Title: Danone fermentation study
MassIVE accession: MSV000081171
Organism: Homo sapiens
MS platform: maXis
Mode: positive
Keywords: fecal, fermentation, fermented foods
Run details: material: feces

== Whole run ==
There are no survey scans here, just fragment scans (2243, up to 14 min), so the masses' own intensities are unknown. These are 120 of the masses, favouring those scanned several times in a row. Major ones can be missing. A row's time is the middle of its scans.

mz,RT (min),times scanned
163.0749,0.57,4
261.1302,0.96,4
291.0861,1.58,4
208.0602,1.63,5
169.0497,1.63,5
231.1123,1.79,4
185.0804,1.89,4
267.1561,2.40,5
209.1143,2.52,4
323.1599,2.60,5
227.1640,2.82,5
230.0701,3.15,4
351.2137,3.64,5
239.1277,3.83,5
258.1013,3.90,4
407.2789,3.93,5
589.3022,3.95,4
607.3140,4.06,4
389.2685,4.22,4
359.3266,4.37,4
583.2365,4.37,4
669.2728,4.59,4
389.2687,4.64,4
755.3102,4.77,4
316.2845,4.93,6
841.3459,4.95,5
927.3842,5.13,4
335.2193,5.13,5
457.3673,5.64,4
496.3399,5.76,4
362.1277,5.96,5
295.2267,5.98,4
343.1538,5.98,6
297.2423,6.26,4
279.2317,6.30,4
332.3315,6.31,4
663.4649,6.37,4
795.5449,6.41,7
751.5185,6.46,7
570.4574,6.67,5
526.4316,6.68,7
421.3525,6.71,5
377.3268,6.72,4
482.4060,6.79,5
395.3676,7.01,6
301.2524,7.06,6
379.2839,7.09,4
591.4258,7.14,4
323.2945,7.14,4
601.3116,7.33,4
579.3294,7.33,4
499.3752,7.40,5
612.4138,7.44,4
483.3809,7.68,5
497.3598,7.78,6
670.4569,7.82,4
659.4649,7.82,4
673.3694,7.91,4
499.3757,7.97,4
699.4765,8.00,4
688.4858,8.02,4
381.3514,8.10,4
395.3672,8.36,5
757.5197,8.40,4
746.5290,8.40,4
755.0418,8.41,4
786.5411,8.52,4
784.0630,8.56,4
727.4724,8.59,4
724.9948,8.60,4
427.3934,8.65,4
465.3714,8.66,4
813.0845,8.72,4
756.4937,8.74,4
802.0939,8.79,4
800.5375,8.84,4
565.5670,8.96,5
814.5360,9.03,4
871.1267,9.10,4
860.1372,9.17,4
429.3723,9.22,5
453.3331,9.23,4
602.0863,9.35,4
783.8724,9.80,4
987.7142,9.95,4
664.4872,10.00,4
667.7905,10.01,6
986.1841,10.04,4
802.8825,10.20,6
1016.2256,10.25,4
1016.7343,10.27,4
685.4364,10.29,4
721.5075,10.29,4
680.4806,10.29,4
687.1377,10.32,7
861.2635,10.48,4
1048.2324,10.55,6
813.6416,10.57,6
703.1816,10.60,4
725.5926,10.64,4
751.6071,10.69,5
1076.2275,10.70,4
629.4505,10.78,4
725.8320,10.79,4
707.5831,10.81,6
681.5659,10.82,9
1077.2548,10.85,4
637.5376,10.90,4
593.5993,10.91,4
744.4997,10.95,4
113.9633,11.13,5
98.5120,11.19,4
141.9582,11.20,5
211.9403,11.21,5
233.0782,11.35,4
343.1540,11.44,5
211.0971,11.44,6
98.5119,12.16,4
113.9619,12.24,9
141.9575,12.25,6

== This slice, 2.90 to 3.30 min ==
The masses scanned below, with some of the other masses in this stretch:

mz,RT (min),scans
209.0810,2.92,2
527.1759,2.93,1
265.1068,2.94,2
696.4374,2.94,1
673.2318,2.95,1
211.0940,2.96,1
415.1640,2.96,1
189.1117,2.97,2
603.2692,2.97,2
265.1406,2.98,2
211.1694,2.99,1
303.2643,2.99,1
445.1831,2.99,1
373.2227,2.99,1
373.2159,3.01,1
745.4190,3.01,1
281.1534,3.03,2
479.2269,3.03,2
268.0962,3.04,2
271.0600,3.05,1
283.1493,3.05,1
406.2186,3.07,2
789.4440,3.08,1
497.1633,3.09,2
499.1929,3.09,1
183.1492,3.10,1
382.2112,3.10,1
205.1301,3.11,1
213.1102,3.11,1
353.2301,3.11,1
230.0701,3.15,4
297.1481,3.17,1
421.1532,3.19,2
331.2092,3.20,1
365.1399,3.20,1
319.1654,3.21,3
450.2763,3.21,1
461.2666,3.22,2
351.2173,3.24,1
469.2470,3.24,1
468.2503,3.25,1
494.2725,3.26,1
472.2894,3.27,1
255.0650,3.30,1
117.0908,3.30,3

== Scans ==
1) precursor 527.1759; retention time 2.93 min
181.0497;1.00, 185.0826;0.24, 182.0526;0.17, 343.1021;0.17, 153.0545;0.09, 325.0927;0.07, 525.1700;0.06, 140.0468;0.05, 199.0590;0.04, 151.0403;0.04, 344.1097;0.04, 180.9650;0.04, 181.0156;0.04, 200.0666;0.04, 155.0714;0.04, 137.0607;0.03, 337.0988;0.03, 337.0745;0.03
Tentatively COc1cc(C(=O)OCC2OC(Oc3cc(OC)c(OC)c(OC)c3)C(O)C(O)C2O)cc(OC)c1O or a related isomer (C24H30O13, [M+H]+). Estimated probability 0.52. Likely class: Tannins.
Chance of each structure for C24H30O13 [M+H]+:
  12% COc1cc(C(=O)OCC2OC(Oc3cc(OC)c(OC)c(OC)c3)C(O)C(O)C2O)cc(OC)c1O
  4% COc1cc(OC)c(OC2OC(COC(=O)c3cc(OC)c(O)c(OC)c3)C(O)C(O)C2O)c(OC)c1 (in silico)
  84% other
Peak assignments:
  343.1021 C15H19O9+
  199.0590 C9H11O5+
  181.0497 C9H9O4+
  153.0545 C8H9O3+

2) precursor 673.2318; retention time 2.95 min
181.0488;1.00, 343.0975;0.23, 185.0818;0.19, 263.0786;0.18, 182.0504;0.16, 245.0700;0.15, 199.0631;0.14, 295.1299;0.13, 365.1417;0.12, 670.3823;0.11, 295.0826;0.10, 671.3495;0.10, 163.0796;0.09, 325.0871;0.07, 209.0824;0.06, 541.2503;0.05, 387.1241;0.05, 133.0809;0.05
Ion formula C30H41O17+; adduct and structure open. This scan alone may not settle the call.

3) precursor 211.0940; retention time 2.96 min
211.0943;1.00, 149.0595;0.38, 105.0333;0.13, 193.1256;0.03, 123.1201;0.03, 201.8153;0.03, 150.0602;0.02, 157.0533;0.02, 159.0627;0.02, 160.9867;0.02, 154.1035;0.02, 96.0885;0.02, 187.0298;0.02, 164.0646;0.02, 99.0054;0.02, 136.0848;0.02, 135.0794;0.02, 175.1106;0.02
Best ion formula, uncertain: C9H16NaO4+.

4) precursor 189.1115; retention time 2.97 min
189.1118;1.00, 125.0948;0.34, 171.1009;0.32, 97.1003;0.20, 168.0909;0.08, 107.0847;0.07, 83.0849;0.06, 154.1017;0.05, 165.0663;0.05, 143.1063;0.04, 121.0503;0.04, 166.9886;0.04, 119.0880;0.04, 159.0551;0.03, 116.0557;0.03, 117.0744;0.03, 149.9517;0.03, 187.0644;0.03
[M+H]+ of C9H16O4; best candidate, uncertain: Azelaic acid, O=C(O)CCCCCCCC(=O)O. Estimated probability 0.66.
Chance of each structure for C9H16O4 [M+H]+:
  66% Azelaic acid, O=C(O)CCCCCCCC(=O)O
  34% other
Peak assignments:
  189.1118 C9H17O4+ precursor
  171.1009 C9H15O3+ (H2O lost)
  143.1063 C8H15O2+ (CH2O2 lost)
  121.0503 C4H9O4+ (C5H8 lost)
  107.0847 C8H11+
  97.1003 C7H13+ (C2H4O4 lost)
  83.0849 C6H11+

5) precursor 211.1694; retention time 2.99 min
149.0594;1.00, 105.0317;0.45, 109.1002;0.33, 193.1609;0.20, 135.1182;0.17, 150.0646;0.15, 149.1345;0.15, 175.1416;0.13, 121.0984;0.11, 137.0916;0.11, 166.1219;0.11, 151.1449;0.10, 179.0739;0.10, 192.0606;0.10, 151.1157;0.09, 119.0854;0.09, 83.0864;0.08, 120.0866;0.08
Best ion formula, uncertain: C13H23O2+. Some main peaks are unassigned, so the spectrum may be mixed.

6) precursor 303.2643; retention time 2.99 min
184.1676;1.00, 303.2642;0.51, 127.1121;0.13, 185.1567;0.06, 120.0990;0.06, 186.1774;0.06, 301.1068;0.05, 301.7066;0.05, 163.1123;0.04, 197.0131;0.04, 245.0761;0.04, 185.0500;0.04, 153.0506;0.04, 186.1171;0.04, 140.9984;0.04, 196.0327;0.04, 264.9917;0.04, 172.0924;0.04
Best ion formula, uncertain: C16H35N2O3+. This scan alone may not settle the call. Some main peaks are unassigned, so the spectrum may be mixed.

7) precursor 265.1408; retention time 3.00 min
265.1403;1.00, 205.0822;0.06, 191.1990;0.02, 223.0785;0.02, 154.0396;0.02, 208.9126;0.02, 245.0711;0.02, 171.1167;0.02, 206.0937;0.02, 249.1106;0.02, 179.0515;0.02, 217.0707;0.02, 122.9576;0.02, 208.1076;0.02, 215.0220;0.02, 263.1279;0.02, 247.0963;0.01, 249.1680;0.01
Best ion formula, uncertain: C13H22NaO4+.

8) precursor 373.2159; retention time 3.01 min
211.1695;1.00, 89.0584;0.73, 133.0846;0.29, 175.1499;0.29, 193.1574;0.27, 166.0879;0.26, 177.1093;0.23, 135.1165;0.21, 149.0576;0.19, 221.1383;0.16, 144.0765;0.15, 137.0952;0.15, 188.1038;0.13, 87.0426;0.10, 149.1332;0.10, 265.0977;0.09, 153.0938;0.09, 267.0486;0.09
By mass alone: 144.0765 C5H10N3O2+, 135.1165 C10H15+.

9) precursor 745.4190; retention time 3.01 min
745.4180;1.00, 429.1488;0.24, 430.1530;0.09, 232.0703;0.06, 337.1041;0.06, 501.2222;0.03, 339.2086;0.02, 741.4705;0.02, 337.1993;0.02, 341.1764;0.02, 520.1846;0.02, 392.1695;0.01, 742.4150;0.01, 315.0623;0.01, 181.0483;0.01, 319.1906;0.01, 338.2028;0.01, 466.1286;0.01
Best ion formula, uncertain: C32H66NaO17+. This ion alone may not settle the call.

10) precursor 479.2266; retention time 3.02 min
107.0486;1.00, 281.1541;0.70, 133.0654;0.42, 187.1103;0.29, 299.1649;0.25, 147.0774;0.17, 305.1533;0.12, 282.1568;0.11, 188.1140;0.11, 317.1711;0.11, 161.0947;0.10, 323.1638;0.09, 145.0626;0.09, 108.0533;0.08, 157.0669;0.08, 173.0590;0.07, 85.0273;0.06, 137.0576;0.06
Ion C25H35O9+, likely [M+H]+ of C25H34O9; structure open. This scan alone may not settle the call. Estimated probability 0.78.
Chance of each structure for C25H34O9 [M+H]+:
  31% OCC1OC(OC(CCc2ccc(O)cc2)CC(O)CCc2ccc(O)cc2)C(O)C(O)C1O
  5% OCC1OC(OC(CCc2ccc(O)cc2)C(O)CCCc2ccc(O)cc2)C(O)C(O)C1O
  4% OCC1OC(OC(CCCCc2ccc(O)c(O)c2)CCc2ccc(O)cc2)C(O)C(O)C1O
  60% other
Peak assignments:
  281.1541 C19H21O2+
  173.0590 C11H9O2+
  133.0654 C9H9O+
  107.0486 C7H7O+
  85.0273 C4H5O2+

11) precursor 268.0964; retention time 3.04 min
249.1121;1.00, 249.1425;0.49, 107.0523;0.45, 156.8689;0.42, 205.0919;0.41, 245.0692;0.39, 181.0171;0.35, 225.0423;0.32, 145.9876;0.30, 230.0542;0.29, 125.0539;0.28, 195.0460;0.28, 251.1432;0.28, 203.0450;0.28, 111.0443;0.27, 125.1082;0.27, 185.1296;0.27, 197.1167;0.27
Best ion formula, uncertain: C16H14NO3+. This scan alone may not settle the call.

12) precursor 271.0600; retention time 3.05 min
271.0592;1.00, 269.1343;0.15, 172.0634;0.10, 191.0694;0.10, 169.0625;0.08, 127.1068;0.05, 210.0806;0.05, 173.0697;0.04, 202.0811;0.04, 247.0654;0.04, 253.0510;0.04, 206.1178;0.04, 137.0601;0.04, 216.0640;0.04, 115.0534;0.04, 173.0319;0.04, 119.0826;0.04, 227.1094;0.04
Best ion formula, uncertain: C15H11O5+.

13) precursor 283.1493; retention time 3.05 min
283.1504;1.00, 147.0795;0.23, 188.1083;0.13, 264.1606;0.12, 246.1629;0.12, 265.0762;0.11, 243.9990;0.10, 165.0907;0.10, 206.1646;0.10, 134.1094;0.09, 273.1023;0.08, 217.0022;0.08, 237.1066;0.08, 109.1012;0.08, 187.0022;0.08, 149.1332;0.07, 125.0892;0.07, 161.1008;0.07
Mass differences fit C2H6O to 237.1066. By mass alone: 109.1012 C8H13+.

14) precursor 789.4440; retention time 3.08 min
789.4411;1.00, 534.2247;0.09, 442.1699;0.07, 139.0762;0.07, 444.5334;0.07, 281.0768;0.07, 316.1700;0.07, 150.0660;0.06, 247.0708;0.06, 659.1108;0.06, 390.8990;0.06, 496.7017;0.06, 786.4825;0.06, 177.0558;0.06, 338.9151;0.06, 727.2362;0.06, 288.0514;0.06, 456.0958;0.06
Best ion formula, uncertain: C34H70NaO18+. This ion alone may not settle the call.

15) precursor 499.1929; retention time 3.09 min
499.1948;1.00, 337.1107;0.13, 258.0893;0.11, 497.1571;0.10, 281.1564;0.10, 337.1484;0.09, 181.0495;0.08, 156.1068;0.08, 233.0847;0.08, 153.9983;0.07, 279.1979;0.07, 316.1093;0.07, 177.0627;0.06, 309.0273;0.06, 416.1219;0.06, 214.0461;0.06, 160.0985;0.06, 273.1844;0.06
Best ion formula, uncertain: C25H32NaO9+. This ion alone may not settle the call.

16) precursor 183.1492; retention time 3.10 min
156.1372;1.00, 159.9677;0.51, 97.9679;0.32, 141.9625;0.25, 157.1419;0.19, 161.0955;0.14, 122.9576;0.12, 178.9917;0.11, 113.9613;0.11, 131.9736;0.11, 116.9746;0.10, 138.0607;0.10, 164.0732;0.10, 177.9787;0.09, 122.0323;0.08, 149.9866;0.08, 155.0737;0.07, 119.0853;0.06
Ion formula C10H19N2O+; adduct and structure open. This scan alone may not settle the call. Some main peaks are unassigned, so the spectrum may be mixed.

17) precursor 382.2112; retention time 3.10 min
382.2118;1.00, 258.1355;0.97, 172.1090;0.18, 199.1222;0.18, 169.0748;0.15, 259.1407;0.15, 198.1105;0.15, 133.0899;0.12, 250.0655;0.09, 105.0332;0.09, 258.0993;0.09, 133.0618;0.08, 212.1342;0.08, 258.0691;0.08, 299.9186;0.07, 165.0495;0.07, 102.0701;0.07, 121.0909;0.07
Best ion formula, uncertain: C22H28N3O3+. This scan alone may not settle the call. Estimated probability 0.73.
Peak assignments:
  382.2118 C22H28N3O3+ precursor
  258.1355 C15H18N2O2+•
  199.1222 C13H15N2+
  169.0748 C11H9N2+
  105.0332 C7H5O+

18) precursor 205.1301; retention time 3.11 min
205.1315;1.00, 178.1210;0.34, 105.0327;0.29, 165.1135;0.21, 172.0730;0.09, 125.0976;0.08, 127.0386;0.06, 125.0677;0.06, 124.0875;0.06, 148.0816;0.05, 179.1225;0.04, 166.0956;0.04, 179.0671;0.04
Ion formula C10H18N2NaO+; adduct and structure open. This scan alone may not settle the call. Estimated probability 0.91.
Peak assignments:
  205.1315 C10H18N2NaO+ precursor
  178.1210 C9H17NNaO+ (HCN lost)
  125.0677 C4H10N2NaO+ (C6H8 lost)
  105.0327 C7H5O+

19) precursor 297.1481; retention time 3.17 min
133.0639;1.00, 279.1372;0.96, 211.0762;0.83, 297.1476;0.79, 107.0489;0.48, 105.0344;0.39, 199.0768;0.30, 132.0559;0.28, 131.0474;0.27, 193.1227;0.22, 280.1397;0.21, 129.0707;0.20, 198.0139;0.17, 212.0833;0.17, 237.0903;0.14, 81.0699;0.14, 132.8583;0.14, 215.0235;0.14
Ion formula C19H21O3+; adduct and structure open.

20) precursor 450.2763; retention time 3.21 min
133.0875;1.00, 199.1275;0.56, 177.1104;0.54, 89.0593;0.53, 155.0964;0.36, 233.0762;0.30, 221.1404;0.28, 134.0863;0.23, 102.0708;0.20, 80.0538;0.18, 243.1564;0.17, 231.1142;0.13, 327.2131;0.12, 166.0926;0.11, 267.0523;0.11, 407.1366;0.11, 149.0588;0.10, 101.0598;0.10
By mass alone: 101.0598 C5H9O2+, 89.0593 C4H9O2+. Commonly read as 89.0593 (polyethylene glycol unit), though other structures fit.

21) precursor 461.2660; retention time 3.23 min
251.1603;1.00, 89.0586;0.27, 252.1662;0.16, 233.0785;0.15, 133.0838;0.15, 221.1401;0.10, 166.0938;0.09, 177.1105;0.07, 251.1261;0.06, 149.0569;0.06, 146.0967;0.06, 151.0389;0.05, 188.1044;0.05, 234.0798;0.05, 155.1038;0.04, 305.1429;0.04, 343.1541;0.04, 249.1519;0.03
Best ion formula, uncertain: C25H37N2O6+. This scan alone may not settle the call. Estimated probability 0.71.
Peak assignments:
  251.1603 C10H23N2O5+
  151.0389 C8H7O3+
  146.0967 C10H12N+

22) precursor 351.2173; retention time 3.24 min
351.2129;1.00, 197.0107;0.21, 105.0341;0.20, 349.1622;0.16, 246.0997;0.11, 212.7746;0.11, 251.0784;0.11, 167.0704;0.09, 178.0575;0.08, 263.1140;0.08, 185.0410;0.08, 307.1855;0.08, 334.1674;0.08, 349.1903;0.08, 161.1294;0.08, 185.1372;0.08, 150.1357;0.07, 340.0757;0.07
By mass alone: 167.0704 C9H11O3+.

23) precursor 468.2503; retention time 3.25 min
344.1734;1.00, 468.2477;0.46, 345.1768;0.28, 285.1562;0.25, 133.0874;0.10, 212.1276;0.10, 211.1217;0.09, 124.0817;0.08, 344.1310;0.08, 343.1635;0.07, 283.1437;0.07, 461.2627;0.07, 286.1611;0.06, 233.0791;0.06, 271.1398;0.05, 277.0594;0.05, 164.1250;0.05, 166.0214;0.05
Best ion formula, uncertain: C26H34N3O5+. May be an in-source fragment. Estimated probability 0.89.
Peak assignments:
  468.2477 C26H34N3O5+ precursor
  344.1734 C19H24N2O4+•
  285.1562 C14H23NO5+•
  283.1437 C17H19N2O2+
  212.1276 C11H18NO3+

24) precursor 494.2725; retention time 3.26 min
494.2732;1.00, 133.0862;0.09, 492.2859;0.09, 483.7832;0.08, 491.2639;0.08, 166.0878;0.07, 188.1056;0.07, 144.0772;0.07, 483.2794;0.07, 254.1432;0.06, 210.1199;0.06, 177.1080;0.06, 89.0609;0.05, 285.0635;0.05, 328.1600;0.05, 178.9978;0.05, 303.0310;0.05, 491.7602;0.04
Ion formula C24H41NNaO8+; adduct and structure open. This ion alone may not settle the call.

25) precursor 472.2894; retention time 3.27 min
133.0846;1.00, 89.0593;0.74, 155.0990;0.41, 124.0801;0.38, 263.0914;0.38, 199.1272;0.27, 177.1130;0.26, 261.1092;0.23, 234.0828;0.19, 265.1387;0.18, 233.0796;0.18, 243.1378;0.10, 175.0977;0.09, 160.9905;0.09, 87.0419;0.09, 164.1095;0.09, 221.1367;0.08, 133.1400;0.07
Ion formula C24H42NO8+; adduct and structure open. This scan alone may not settle the call.

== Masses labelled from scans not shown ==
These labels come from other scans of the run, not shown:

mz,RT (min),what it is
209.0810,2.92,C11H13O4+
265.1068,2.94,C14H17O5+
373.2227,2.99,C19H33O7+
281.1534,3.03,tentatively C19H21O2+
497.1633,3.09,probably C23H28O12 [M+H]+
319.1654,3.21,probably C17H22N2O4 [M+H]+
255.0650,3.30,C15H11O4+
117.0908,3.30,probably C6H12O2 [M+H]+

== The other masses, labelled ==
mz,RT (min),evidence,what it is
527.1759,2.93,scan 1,"tentatively COc1cc(C(=O)OCC2OC(Oc3cc(OC)c(OC)c(OC)c3)C(O)C(O)C2O)cc(OC)c1O or an isomer, C24H30O13 [M+H]+"
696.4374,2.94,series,"likely a PEG-type polymer or detergent, in a series with steps of C2H4O"
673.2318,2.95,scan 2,probably C30H41O17+
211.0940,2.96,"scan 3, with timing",probably [M+Na]+ of the molecule that gives 189.1117 (tentatively Azelaic acid)
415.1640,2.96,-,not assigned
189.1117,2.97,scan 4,"tentatively Azelaic acid, C9H16O4 [M+H]+"
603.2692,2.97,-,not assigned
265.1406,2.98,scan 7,tentatively C13H22NaO4+
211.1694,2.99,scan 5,tentatively C13H23O2+ (the spectrum may be mixed)
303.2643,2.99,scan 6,tentatively C16H35N2O3+ (the spectrum may be mixed)
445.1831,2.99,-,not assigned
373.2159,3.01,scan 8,not assigned
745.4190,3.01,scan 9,tentatively C32H66NaO17+
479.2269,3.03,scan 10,probably C25H34O9 [M+H]+
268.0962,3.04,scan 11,tentatively C16H14NO3+
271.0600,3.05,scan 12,tentatively C15H11O5+
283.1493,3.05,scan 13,not assigned
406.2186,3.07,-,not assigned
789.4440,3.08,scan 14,tentatively C34H70NaO18+
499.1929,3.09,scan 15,tentatively C25H32NaO9+
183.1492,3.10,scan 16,probably C10H19N2O+ (the spectrum may be mixed)
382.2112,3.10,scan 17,tentatively C22H28N3O3+
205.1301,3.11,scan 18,probably C10H18N2NaO+
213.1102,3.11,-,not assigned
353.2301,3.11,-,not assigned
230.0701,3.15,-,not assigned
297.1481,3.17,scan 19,probably C19H21O3+
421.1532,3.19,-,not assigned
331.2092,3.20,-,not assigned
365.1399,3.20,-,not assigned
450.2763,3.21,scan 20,not assigned
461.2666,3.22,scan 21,tentatively C25H37N2O6+
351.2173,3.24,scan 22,not assigned
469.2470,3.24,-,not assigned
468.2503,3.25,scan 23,tentatively C26H34N3O5+
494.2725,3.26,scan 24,probably C24H41NNaO8+
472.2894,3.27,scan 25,probably C24H42NO8+

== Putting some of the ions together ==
- At 2.97 min, 2 masses probably come from one molecule, tentatively Azelaic acid (C9H16O4): 189.1117 [M+H]+ and 211.0940 [M+Na]+.